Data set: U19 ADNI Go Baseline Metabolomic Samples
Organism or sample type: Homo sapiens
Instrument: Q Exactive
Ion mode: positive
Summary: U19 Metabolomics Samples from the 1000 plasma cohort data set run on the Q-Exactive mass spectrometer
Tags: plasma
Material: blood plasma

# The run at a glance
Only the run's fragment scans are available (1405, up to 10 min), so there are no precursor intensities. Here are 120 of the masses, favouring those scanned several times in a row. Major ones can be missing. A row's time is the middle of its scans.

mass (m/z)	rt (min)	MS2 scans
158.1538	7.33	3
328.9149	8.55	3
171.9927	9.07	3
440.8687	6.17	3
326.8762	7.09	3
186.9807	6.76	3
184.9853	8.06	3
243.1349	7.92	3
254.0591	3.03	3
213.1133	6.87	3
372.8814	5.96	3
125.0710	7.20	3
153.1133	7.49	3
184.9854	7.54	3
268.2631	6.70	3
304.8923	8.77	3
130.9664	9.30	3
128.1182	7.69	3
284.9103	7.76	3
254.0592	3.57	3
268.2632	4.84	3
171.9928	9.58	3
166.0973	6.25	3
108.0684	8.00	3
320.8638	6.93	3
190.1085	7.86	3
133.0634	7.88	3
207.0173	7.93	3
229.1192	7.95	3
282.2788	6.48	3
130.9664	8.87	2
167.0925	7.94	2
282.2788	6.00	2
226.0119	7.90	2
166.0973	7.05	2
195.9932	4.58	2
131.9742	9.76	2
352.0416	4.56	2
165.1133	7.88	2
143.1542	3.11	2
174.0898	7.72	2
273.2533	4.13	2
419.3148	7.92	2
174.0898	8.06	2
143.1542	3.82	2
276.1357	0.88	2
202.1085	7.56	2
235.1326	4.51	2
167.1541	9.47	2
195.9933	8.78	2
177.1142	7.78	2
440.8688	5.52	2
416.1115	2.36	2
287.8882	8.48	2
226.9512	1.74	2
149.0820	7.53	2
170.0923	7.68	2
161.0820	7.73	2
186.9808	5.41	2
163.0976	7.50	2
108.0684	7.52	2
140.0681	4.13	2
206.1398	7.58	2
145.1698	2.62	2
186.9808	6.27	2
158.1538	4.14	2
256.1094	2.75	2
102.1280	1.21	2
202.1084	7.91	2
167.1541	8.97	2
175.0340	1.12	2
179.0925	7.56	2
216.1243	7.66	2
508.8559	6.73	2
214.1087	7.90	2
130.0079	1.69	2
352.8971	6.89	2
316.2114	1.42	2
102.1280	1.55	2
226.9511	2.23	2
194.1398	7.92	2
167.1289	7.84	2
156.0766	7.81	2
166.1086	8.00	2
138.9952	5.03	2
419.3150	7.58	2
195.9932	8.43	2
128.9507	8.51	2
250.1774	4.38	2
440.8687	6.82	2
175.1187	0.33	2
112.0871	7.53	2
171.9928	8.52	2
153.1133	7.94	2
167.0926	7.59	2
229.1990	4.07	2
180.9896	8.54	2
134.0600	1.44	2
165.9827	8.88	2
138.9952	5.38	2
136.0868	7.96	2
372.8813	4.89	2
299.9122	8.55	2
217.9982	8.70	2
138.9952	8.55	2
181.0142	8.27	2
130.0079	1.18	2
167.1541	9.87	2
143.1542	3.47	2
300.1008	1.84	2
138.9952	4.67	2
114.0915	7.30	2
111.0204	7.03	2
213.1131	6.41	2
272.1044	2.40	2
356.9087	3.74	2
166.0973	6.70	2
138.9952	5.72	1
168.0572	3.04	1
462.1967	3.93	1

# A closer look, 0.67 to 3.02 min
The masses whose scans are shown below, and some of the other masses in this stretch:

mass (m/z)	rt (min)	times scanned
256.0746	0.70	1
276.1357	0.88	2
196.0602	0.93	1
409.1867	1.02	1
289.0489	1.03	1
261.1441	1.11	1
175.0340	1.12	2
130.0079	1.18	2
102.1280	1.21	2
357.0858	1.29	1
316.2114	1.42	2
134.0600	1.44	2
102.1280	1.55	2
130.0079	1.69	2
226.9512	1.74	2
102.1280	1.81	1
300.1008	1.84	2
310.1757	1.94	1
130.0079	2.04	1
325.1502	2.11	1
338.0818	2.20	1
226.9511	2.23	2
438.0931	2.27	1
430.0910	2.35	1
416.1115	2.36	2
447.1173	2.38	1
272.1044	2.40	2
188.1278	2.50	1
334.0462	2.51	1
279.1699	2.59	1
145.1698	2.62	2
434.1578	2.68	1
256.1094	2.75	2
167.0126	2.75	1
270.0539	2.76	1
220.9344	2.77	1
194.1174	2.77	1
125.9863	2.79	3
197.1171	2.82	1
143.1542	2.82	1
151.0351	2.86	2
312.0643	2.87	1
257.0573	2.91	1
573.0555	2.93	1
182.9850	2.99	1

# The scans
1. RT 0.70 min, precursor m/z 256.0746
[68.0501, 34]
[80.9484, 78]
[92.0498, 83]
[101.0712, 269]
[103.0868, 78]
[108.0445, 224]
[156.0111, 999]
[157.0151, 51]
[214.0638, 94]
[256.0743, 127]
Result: C10H14N3O3S+; most likely C10H13N3O3S as [M+H]+. No structure assigned. Estimated probability 0.85.
Candidates for C10H13N3O3S [M+H]+, with the chance of each: 4-amino-N-(5-oxopyrrolidin-3-yl)benzenesulfonamide, Nc1ccc(S(=O)(=O)NC2CNC(=O)C2)cc1, p=0.10; N'-(4-aminophenyl)sulfonyl-3-oxobutanimidamide, CC(=O)CC(N)=NS(=O)(=O)c1ccc(N)cc1, p=0.08; 4-amino-N-(5-methyl-2H-1,3-oxazol-3-yl)benzenesulfonamide, CC1=CN(NS(=O)(=O)c2ccc(N)cc2)CO1, p=0.04; other, p=0.78
Peak formulas, by exact mass: 256.0743: C10H14N3O3S+ (precursor); 214.0638: C8H12N3O2S+ (C2H2O lost); 156.0111: C6H6NO2S+ (C4H8N2O lost); 108.0445: C6H6NO+ (C4H8N2O2S lost); 103.0868: C4H11N2O+ (C6H3NO2S lost); 101.0712: C4H9N2O+ (C6H5NO2S lost); 92.0498: C6H6N+ (C4H8N2O3S lost)

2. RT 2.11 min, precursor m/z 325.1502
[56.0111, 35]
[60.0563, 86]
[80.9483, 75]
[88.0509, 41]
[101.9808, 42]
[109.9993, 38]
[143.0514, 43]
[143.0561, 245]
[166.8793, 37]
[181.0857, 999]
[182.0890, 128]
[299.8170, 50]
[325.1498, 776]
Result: Best ion formula, uncertain: C14H21N4O5+. Estimated probability 0.81.
Peak formulas, by exact mass: 325.1498: C14H21N4O5+ (precursor); 181.0857: C10H13O3+ (C4H8N4O2 lost); 143.0561: C4H7N4O2+ (C10H14O3 lost)

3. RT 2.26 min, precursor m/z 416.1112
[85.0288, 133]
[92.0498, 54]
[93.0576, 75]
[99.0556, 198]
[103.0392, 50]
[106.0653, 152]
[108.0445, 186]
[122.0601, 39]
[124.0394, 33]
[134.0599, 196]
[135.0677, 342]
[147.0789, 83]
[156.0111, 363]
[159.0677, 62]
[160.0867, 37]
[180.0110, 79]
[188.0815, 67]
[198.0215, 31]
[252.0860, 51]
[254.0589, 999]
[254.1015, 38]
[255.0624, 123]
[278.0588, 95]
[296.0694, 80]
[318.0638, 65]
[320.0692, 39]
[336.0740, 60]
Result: Tentatively Cc1cc(NS(=O)(=O)c2ccc(NC3OC(CO)C(O)C(O)C3O)cc2)no1 (C16H21N3O8S, [M+H]+). Estimated probability 0.63. Likely class: Benzene and substituted derivatives.
Candidates for C16H21N3O8S [M+H]+, with the chance of each: Cc1cc(NS(=O)(=O)c2ccc(NC3OC(CO)C(O)C(O)C3O)cc2)no1, p=0.63; other, p=0.37
Peak formulas, by exact mass: 336.0740: C12H18NO8S+ (C4H4N2 lost); 318.0638: C12H16NO7S+ (C4H6N2O lost); 296.0694: C12H14N3O4S+ (C4H8O4 lost); 278.0588: C12H12N3O3S+ (C4H10O5 lost); 254.0589: C10H12N3O3S+ (C6H10O5 lost); 252.0860: C12H14NO5+ (C4H8N2O3S lost); 188.0815: C10H10N3O+; 180.0110: C8H6NO2S+; 156.0111: C6H6NO2S+; 135.0677: C8H9NO+•; 134.0599: C8H8NO+; 108.0445: C6H6NO+; 106.0653: C7H8N+; 103.0392: C4H7O3+; 99.0556: C4H7N2O+; 92.0498: C6H6N+; 85.0288: C4H5O2+

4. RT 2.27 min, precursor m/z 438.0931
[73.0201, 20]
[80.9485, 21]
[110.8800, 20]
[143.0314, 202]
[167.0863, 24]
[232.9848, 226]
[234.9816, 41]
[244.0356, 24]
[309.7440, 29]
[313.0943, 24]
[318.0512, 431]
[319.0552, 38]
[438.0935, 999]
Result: Tentatively Cc1cc(NS(=O)(=O)c2ccc(NC3OC(CO)C(O)C(O)C3O)cc2)no1 (C16H21N3O8S, [M+Na]+). Estimated probability 0.57. Likely class: Benzene and substituted derivatives. This ion alone may not settle the call.
Peak formulas, by exact mass: 438.0935: C16H21N3NaO8S+ (precursor); 318.0512: C12H13N3NaO4S+ (C4H8O4 lost); 244.0356: C6H11N3NaO4S+ (C10H10O4 lost); 143.0314: C4H8NaO4+

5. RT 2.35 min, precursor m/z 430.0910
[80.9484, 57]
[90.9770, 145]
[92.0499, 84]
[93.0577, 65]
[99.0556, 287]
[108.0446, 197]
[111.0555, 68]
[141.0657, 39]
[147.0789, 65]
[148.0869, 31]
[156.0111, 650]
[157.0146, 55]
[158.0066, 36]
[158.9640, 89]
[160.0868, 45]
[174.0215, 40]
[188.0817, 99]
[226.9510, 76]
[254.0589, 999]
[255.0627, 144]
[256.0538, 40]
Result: Likely Cc1cc(N(C2OC(C(=O)O)C(O)C(O)C2O)S(=O)(=O)c2ccc(N)cc2)no1 (C16H19N3O9S, [M+H]+). Estimated probability 0.71.
Candidates for C16H19N3O9S [M+H]+, with the chance of each: Cc1cc(N(C2OC(C(=O)O)C(O)C(O)C2O)S(=O)(=O)c2ccc(N)cc2)no1, p=0.71; Cc1cc(N(C(=O)C2OC(O)C(O)C(O)C2O)S(=O)(=O)c2ccc(N)cc2)no1, p=0.04; other, p=0.25
Peak formulas, by exact mass: 256.0538: C13H10N3OS+; 254.0589: C10H12N3O3S+ from *N(c1cc(C)on1)S(=O)(=O)c1ccc(N)cc1; 188.0817: C10H10N3O+; 174.0215: C6H8NO3S+; 160.0868: C9H10N3+; 156.0111: C6H6NO2S+ from *S(=O)(=O)c1ccc(N)cc1; 111.0555: C5H7N2O+; 108.0446: C6H6NO+; 99.0556: C4H7N2O+; 92.0499: C6H6N+ from *c1ccc(N)cc1

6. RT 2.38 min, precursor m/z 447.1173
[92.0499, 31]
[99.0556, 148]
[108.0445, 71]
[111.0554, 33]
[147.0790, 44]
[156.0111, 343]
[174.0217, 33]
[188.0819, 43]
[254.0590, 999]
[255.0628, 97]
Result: Appears at about the same time as scan 5, and together they fit one molecule, C16H19N3O9S, as [M+H]+ there and [M+NH4]+ here. Likely Cc1cc(N(C2OC(C(=O)O)C(O)C(O)C2O)S(=O)(=O)c2ccc(N)cc2)no1 (C16H19N3O9S, [M+NH4]+). Estimated probability 0.72.
Candidates for C16H19N3O9S [M+NH4]+, with the chance of each: Cc1cc(N(C2OC(C(=O)O)C(O)C(O)C2O)S(=O)(=O)c2ccc(N)cc2)no1, p=0.72; other, p=0.28
Peak formulas, by exact mass: 254.0590: C10H12N3O3S+ from *N(c1cc(C)on1)S(=O)(=O)c1ccc(N)cc1; 188.0819: C10H10N3O+; 156.0111: C6H6NO2S+ from *S(=O)(=O)c1ccc(N)cc1; 108.0445: C6H6NO+; 99.0556: C4H7N2O+

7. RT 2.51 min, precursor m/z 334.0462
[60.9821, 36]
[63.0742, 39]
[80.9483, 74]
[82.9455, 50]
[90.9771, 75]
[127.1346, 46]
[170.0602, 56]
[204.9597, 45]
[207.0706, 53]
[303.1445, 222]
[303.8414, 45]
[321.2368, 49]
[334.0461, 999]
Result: The ion is C12H13N3NaO5S+. This ion alone may not settle the call.

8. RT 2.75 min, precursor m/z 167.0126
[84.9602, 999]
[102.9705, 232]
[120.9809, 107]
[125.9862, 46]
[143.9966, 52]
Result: Reads as inorganic or metal-containing ion. Estimated probability 0.80.

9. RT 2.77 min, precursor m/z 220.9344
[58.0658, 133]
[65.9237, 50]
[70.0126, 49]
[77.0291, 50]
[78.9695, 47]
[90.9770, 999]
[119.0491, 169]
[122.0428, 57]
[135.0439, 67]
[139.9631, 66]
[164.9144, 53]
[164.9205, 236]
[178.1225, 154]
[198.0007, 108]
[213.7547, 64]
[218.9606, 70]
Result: Reads as inorganic or metal-containing ion. Estimated probability 0.80.

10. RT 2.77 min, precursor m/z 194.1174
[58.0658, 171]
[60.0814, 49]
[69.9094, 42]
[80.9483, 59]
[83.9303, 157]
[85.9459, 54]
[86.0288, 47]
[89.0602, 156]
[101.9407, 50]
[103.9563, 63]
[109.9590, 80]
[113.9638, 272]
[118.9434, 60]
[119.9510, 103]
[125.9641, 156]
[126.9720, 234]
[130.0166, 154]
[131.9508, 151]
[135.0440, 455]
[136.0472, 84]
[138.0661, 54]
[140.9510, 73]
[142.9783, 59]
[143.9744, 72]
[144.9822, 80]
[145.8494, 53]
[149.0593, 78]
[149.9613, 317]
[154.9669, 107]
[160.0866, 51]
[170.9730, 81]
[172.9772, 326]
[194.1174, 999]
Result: The ion is C11H16NO2+. This scan alone may not settle the call. Some main peaks are unassigned, so the spectrum may be mixed.

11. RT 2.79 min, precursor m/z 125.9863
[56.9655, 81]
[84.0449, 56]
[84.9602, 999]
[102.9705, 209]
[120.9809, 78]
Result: Reads as calcium adduct ion (CaC3H4NO2+). Estimated probability 0.65.

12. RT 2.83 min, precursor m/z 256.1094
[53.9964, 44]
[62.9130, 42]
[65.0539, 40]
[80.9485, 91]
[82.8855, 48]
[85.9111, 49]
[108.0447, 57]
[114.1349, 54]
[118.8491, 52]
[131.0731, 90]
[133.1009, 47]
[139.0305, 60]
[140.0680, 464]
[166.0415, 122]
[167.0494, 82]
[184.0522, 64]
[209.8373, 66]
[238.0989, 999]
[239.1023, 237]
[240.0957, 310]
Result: Tentatively Radafaxine, CC1NC(C)(C)COC1(O)c1cccc(Cl)c1 or a related isomer (C13H18ClNO2, [M+H]+). This scan alone may not settle the call. Estimated probability 0.51.
Candidates for C13H18ClNO2 [M+H]+, with the chance of each: Radafaxine, CC1NC(C)(C)COC1(O)c1cccc(Cl)c1, p=0.27; hydroxybupropion, CC(NC(C)(C)CO)C(=O)c1cccc(Cl)c1, p=0.16; other, p=0.57
Peak formulas, by exact mass: 238.0989: C13H17ClNO+ (H2O lost); 184.0522: C9H11ClNO+ (C4H8O lost); 166.0415: C9H9ClN+ (C4H10O2 lost); 139.0305: C8H8Cl+ (C5H11NO2 lost); 133.1009: C10H13+ (C3H6ClNO2 lost); 108.0447: C6H6NO+ (C7H13ClO lost)

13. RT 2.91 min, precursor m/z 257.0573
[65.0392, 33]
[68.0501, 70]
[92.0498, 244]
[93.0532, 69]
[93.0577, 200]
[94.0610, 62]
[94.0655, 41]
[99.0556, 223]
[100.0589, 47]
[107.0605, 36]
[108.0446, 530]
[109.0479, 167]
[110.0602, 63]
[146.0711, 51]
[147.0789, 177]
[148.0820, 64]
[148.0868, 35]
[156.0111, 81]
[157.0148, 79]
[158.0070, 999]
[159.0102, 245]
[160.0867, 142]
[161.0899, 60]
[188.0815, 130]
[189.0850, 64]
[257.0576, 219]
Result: Fragments with one fitting formula: 110.0602 C6H8NO+, 108.0446 C6H6NO+, 92.0498 C6H6N+.

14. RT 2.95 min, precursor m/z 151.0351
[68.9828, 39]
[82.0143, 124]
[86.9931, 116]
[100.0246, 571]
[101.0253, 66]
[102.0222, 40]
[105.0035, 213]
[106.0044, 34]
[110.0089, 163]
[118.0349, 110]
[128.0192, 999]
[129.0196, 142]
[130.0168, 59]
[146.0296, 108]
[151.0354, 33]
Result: Reads as magnesium adduct ion (MgC5H7N2O2+). Estimated probability 0.79.

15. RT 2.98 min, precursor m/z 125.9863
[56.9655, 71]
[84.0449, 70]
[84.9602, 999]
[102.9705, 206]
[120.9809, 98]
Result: Reads as calcium adduct ion (CaC3H4NO2+). Estimated probability 0.65.

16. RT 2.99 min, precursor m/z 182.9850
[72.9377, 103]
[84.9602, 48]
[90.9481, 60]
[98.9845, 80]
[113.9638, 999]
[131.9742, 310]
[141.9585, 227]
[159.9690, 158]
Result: Reads as inorganic or metal-containing ion. Estimated probability 0.80.

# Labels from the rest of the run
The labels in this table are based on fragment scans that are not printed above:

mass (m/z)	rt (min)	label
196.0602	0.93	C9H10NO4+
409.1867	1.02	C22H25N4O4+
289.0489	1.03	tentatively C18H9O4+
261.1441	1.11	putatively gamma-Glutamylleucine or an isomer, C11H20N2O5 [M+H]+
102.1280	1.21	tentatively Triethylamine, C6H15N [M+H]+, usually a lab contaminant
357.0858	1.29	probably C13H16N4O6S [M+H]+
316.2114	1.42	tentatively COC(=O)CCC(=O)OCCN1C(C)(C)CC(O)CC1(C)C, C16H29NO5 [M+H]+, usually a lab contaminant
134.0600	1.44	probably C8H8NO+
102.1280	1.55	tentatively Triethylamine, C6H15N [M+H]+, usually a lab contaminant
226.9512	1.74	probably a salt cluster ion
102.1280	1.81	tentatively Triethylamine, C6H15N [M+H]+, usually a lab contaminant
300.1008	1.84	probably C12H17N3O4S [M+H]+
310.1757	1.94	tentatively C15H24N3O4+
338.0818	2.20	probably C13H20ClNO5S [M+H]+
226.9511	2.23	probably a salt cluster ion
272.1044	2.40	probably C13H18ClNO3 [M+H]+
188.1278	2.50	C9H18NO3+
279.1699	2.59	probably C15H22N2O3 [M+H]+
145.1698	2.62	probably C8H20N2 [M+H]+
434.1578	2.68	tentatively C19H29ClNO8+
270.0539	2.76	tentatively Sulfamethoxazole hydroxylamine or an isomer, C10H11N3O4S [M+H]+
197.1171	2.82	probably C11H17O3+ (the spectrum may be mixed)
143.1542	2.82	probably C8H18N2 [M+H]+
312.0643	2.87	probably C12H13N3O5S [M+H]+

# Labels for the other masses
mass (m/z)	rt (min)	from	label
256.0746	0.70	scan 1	probably C10H13N3O3S [M+H]+
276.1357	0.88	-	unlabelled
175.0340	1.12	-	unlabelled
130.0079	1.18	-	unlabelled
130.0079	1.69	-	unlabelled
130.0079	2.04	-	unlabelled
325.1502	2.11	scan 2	tentatively C14H21N4O5+
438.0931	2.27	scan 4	tentatively Cc1cc(NS(=O)(=O)c2ccc(NC3OC(CO)C(O)C(O)C3O)cc2)no1, C16H21N3O8S [M+Na]+
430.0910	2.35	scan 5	likely Cc1cc(N(C2OC(C(=O)O)C(O)C(O)C2O)S(=O)(=O)c2ccc(N)cc2)no1, C16H19N3O9S [M+H]+
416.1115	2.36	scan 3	tentatively Cc1cc(NS(=O)(=O)c2ccc(NC3OC(CO)C(O)C(O)C3O)cc2)no1, C16H21N3O8S [M+H]+
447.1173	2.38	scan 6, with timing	probably [M+NH4]+ of the molecule that gives 430.0910 (C16H19N3O9S)
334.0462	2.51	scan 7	probably C12H13N3NaO5S+
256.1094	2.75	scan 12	tentatively Radafaxine or an isomer, C13H18ClNO2 [M+H]+
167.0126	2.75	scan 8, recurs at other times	probably an inorganic or metal-containing ion (perhaps background, or a peak's tail)
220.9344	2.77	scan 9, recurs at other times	probably an inorganic or metal-containing ion (perhaps background, or a peak's tail)
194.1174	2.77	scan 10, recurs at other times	probably C11H16NO2+ (the spectrum may be mixed) (perhaps background, or a peak's tail)
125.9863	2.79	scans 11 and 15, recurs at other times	probably a calcium adduct ion (perhaps background, or a peak's tail)
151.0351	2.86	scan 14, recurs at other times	probably a magnesium adduct ion (perhaps background, or a peak's tail)
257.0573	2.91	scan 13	unlabelled
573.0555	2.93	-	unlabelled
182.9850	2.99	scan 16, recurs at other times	probably an inorganic or metal-containing ion (perhaps background, or a peak's tail)

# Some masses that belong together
- At 2.35 min, 2 masses probably come from one molecule, likely Cc1cc(N(C2OC(C(=O)O)C(O)C(O)C2O)S(=O)(=O)c2ccc(N)cc2)no1 (C16H19N3O9S): 430.0910 [M+H]+ and 447.1173 [M+NH4]+.